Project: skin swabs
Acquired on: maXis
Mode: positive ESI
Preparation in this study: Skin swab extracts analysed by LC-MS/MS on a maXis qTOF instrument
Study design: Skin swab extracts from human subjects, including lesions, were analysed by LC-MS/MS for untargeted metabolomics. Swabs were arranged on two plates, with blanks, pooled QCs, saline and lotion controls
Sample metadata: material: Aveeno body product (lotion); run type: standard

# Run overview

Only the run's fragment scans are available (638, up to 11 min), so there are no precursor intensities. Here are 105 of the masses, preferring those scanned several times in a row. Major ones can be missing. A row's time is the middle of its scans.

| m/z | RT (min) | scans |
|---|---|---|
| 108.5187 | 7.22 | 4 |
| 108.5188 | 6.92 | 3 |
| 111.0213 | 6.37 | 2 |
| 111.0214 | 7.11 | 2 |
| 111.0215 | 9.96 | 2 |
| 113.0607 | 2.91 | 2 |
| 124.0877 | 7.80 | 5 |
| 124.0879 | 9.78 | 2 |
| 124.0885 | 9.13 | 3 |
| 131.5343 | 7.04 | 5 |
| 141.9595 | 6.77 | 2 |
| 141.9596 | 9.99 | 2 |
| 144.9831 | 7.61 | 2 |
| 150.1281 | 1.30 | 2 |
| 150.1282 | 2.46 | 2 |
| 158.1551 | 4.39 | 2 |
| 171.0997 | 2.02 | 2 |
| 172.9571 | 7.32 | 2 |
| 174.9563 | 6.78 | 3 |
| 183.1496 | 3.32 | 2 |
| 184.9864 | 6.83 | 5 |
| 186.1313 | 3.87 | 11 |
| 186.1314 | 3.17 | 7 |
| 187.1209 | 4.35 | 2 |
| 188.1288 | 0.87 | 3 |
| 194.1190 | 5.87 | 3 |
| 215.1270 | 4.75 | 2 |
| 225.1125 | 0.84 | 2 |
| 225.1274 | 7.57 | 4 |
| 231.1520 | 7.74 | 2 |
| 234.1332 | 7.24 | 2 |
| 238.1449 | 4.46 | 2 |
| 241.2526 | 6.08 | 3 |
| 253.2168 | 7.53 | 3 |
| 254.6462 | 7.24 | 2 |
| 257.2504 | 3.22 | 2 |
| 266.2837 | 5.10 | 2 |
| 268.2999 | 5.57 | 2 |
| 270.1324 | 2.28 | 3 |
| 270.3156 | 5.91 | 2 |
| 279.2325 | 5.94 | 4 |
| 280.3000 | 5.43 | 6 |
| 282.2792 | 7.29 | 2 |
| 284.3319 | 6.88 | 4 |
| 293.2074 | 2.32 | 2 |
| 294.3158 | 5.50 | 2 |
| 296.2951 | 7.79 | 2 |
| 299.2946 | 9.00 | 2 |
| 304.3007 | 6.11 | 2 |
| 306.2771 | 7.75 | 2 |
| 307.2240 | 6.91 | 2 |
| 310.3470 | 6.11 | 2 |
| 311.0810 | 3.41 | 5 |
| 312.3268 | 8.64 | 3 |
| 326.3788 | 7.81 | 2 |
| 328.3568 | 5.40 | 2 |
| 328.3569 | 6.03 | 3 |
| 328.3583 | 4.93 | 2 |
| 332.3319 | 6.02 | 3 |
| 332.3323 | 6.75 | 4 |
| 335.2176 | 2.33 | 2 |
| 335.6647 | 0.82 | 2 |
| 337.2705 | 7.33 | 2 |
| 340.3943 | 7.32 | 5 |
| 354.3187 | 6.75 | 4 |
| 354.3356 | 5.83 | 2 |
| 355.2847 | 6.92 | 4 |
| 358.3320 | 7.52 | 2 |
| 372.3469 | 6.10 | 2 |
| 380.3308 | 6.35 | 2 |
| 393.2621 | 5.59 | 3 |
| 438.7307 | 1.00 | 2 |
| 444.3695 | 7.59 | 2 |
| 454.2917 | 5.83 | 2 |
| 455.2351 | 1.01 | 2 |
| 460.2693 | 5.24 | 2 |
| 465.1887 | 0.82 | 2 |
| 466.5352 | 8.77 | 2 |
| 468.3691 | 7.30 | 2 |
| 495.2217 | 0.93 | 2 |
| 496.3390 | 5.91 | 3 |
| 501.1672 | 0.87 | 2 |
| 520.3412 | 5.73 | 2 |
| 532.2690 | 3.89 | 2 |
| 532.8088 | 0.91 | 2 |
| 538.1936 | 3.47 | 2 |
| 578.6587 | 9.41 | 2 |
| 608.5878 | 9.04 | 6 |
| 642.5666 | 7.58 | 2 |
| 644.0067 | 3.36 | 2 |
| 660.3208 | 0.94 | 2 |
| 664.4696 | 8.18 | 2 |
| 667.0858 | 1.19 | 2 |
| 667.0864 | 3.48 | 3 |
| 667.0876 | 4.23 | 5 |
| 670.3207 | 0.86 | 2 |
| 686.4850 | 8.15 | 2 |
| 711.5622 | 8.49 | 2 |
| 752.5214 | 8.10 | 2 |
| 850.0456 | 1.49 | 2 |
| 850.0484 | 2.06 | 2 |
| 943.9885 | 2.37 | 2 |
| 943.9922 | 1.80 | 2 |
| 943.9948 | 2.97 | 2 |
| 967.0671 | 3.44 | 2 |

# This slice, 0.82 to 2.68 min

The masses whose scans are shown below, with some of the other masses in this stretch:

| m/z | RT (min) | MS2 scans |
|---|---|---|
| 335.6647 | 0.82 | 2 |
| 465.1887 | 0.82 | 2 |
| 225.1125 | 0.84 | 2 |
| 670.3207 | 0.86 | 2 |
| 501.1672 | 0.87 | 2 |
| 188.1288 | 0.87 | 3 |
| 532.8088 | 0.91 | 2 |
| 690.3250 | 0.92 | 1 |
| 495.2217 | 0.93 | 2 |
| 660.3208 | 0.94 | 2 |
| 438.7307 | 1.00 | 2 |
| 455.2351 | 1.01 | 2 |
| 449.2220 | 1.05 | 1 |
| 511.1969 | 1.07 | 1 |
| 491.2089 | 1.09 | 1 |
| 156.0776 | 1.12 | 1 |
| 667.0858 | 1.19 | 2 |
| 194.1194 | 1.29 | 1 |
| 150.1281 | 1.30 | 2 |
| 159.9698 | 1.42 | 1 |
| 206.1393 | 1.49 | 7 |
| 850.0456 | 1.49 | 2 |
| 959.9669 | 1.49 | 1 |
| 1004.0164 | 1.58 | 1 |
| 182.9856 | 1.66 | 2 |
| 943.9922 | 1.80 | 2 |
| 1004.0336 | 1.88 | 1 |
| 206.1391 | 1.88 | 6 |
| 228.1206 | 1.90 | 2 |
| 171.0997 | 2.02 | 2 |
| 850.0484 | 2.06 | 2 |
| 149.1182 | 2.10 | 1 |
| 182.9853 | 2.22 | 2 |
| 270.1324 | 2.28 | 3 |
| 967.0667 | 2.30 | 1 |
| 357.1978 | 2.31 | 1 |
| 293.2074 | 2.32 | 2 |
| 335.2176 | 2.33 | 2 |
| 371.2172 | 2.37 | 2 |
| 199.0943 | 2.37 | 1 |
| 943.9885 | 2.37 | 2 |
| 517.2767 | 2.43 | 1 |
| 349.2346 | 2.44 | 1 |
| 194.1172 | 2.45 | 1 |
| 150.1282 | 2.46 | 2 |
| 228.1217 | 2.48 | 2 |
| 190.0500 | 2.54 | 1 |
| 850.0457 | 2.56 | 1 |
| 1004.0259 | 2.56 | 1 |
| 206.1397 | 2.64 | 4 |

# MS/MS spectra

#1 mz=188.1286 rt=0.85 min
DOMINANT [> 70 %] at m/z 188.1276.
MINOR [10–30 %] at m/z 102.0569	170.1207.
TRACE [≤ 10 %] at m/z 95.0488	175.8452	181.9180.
Ion formula C9H18NO3+; adduct and structure open.

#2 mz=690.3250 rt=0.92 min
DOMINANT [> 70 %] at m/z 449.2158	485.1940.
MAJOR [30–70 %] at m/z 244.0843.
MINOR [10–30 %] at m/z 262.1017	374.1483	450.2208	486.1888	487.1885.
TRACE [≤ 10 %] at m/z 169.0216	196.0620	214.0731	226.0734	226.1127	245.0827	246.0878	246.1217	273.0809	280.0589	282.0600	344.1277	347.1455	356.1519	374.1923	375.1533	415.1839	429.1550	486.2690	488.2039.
Candidate ion formulas, none certain: C37H49NNaO10+, score 0.09. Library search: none.

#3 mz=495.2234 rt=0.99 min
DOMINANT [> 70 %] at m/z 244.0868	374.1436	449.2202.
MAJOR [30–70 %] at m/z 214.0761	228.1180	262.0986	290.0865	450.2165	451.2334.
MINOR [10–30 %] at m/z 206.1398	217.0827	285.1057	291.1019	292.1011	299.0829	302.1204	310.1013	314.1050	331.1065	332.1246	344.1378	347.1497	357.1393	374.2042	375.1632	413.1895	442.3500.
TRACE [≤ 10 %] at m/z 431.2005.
Precursor loses CO2 to 451.2334, CH2O2 to 449.2202. Formula: undetermined. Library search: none.

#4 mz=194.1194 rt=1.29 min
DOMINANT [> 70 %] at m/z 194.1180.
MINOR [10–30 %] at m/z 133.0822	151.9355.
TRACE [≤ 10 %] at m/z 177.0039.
Ion formula probably C11H16NO2+. This scan alone may not settle the call.

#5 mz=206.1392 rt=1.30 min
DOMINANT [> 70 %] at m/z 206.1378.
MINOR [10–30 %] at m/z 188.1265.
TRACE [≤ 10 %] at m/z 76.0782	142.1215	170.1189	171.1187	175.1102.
Likely Dexpanthenol, CC(C)(CO)C(O)C(=O)NCCCO (C9H19NO4, [M+H]+). Class: Fatty Acyls.
Fragment ions:
- 142.1215 C8H16NO+ (CH2O2 + H2O lost)
- 170.1189 C9H16NO2+ (2 H2O lost)
- 188.1265 C9H18NO3+ (H2O lost)
- 206.1378 precursor
Ranked candidates for C9H19NO4 [M+H]+:
- Dexpanthenol, CC(C)(CO)C(O)C(=O)NCCCO: 0.89
- something else: 0.11

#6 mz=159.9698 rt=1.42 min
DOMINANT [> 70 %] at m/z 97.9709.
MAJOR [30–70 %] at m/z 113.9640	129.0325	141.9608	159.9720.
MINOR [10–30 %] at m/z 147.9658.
Ion formula probably C4H2NO4S+. This scan alone may not settle the call.
Fragment ions:
- 97.9709 C3NOS+ (CH2O3 lost)
- 113.9640 C3NO2S+ (CH2O2 lost)
- 141.9608 C4NO3S+ (H2O lost)

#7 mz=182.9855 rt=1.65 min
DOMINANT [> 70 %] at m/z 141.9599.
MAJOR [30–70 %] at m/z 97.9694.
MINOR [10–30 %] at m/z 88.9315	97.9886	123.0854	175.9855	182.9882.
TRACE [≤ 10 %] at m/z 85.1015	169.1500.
Likely inorganic or metal-containing ion. This scan alone may not settle the call.

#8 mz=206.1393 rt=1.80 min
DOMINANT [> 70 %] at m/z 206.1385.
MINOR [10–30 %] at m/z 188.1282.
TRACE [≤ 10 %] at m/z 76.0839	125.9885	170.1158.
Ion formula C9H20NO4+; adduct and structure open.
Fragment ions:
- 170.1158 C9H16NO2+ (2 H2O lost)
- 188.1282 C9H18NO3+ (H2O lost)
- 206.1385 precursor

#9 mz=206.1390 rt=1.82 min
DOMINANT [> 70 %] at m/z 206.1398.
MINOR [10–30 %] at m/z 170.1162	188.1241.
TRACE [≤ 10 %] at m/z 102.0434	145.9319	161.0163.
Likely formula C9H19NO4 ([M+H]+, ion C9H20NO4+).

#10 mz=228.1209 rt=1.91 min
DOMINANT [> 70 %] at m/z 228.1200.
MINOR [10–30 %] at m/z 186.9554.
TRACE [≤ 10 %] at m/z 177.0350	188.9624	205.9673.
Ion formula probably C11H18NO4+. This scan alone may not settle the call.

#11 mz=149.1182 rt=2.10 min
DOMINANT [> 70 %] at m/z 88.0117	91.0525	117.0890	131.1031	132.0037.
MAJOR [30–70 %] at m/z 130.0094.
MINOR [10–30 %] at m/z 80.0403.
Ion formula C7H17O3+; adduct and structure open. This scan alone may not settle the call. Some main peaks are unassigned, so the spectrum may be mixed.

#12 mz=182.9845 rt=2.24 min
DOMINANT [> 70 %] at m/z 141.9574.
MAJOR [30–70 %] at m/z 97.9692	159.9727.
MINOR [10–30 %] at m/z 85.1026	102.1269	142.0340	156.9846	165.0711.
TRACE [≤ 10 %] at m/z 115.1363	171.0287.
Probably not a sample metabolite as such: iron adduct ion, FeC5H7N2O2+.

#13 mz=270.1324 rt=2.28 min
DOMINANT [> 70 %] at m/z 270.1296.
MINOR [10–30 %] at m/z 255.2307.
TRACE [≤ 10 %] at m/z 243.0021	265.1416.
Ion formula probably C11H21NNaO5+. Another ion of the same compound would help confirm this.

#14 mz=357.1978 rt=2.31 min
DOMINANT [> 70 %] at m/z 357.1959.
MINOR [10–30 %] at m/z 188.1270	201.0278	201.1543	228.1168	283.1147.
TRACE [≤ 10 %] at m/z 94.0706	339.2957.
Ion formula C15H30N2NaO6+; adduct and structure open. Another ion of the same compound would help confirm this.

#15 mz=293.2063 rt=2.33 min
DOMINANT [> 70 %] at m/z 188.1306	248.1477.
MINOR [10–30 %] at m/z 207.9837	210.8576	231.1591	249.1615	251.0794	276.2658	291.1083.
Precursor loses C2H7N to 248.1477. Candidate ion formulas, none certain: C13H29N2O5+, score 0.15. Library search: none.

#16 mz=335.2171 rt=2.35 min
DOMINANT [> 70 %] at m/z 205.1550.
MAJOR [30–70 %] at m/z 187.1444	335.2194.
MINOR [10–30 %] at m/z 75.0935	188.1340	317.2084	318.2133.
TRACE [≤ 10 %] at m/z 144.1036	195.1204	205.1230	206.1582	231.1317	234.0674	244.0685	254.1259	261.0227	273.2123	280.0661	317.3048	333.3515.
Tentatively CC(C)(CO)C(O)C(=O)NCCCNC(=O)C(O)C(C)(C)CO (C15H30N2O6, [M+H]+).
Fragment ions:
- 144.1036 C7H14NO2+
- 187.1444 C9H19N2O2+
- 205.1230 C13H17O2+
- 205.1550 C9H21N2O3+
- 317.2084 C15H29N2O5+ (H2O lost)
- 335.2194 precursor
Ranked candidates for C15H30N2O6 [M+H]+:
- CC(C)(CO)C(O)C(=O)NCCCNC(=O)C(O)C(C)(C)CO: 0.67
- CC(C)(CO)CC(=O)NCC(O)CNC(=O)C(O)C(C)(C)CO: 0.06
- something else: 0.27

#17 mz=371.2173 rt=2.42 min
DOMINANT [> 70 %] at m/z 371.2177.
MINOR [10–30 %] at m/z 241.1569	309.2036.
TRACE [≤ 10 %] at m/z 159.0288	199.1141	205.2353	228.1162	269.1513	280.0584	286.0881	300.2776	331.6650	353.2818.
Ion formula probably C21H32NaO4+. Another ion of the same compound would help confirm this.

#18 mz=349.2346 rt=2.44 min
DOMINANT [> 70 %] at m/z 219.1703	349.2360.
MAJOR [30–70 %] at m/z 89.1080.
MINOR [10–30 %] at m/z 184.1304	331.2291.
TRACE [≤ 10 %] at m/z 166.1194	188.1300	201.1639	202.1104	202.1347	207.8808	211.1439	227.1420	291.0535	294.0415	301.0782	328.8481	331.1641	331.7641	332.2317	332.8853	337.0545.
Ion formula probably C21H33O4+. This scan alone may not settle the call. Some main peaks are unassigned, so the spectrum may be mixed.

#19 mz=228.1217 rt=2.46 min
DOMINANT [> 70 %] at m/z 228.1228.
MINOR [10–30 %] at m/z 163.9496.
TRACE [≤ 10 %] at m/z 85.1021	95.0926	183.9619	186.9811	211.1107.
Ion formula C9H19NNaO4+; adduct and structure open. Another ion of the same compound would help confirm this.

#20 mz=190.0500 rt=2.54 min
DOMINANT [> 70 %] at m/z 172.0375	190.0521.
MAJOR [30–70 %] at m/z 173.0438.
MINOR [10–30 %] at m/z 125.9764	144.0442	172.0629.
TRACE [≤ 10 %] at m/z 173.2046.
Likely formula C10H7NO3 ([M+H]+, ion C10H8NO3+).
Fragment ions:
- 144.0442 C9H6NO+ (CH2O2 lost)
- 172.0375 C10H6NO2+ (H2O lost)
Ranked candidates for C10H7NO3 [M+H]+:
- 4-oxo-1H-quinoline-3-carboxylic acid, O=C(O)c1cnc2ccccc2c1O: 0.11
- 8-hydroxyisoquinoline-7-carboxylic acid, O=C(O)c1ccc2ccncc2c1O: 0.07
- O=C(O)c1cc2ccccc2[nH]c1=O: 0.04
- 1,4-benzoxazepine-9-carboxylic acid, O=C(O)c1cccc2c1OC=CN=C2: 0.03
- something else: 0.75

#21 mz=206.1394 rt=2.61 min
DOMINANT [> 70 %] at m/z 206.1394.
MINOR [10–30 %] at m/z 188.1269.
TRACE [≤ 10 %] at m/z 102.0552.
Likely formula C9H19NO4 ([M+H]+, ion C9H20NO4+).
Fragment ions:
- 102.0552 C4H8NO2+
- 188.1269 C9H18NO3+ (H2O lost)
- 206.1394 precursor

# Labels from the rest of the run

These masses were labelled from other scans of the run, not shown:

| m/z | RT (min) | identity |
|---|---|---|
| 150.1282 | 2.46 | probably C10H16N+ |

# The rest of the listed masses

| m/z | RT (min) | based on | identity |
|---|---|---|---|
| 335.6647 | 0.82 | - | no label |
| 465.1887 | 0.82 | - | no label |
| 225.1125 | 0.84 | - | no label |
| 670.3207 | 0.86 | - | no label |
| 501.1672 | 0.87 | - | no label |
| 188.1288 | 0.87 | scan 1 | probably C9H18NO3+ |
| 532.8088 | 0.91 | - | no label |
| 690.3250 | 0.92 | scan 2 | no label |
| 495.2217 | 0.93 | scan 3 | no label |
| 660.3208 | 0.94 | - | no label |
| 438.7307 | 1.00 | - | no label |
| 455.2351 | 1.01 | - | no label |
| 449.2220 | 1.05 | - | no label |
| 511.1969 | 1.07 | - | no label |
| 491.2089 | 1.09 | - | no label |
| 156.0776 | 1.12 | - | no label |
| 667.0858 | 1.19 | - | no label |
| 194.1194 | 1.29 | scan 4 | tentatively C11H16NO2+ |
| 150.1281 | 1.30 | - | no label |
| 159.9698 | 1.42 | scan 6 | tentatively C4H2NO4S+ |
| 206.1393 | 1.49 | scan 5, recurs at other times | likely Dexpanthenol, C9H19NO4 [M+H]+ (perhaps background, or a peak's tail) |
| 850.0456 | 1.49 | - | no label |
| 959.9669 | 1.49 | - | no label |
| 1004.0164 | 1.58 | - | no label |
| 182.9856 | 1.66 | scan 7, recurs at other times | probably an inorganic or metal-containing ion (perhaps background, or a peak's tail) |
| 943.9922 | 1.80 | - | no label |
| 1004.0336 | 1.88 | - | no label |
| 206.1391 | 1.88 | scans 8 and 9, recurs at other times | probably C9H19NO4 [M+H]+ (perhaps background, or a peak's tail) |
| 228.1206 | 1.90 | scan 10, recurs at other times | tentatively C11H18NO4+ (perhaps background, or a peak's tail) |
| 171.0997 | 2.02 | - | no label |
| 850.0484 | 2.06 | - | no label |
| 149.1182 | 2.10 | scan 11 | probably C7H17O3+ (the spectrum may be mixed) |
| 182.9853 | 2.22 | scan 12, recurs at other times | probably an iron adduct ion (perhaps background, or a peak's tail) |
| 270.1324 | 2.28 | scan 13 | tentatively C11H21NNaO5+ |
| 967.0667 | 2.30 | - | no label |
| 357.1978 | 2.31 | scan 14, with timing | probably [M+Na]+ of the molecule that gives 335.2176 (tentatively CC(C)(CO)C(O)C(=O)NCCCNC(=O)C(O)C(C)(C)CO) |
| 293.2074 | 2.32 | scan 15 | no label |
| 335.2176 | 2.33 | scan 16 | tentatively CC(C)(CO)C(O)C(=O)NCCCNC(=O)C(O)C(C)(C)CO, C15H30N2O6 [M+H]+ |
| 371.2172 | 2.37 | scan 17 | tentatively C21H32NaO4+ |
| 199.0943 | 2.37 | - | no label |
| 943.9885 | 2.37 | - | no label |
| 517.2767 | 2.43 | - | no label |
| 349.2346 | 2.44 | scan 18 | tentatively C21H33O4+ (the spectrum may be mixed) |
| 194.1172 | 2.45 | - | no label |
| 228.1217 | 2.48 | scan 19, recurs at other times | probably C9H19NNaO4+ (perhaps background, or a peak's tail) |
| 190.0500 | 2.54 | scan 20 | probably C10H7NO3 [M+H]+ |
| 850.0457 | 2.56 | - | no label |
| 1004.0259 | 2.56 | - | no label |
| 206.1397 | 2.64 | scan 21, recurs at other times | probably C9H19NO4 [M+H]+ (perhaps background, or a peak's tail) |

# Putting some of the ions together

- At 2.33 min, 2 masses probably come from one molecule, tentatively CC(C)(CO)C(O)C(=O)NCCCNC(=O)C(O)C(C)(C)CO (C15H30N2O6): 335.2176 [M+H]+ and 357.1978 [M+Na]+.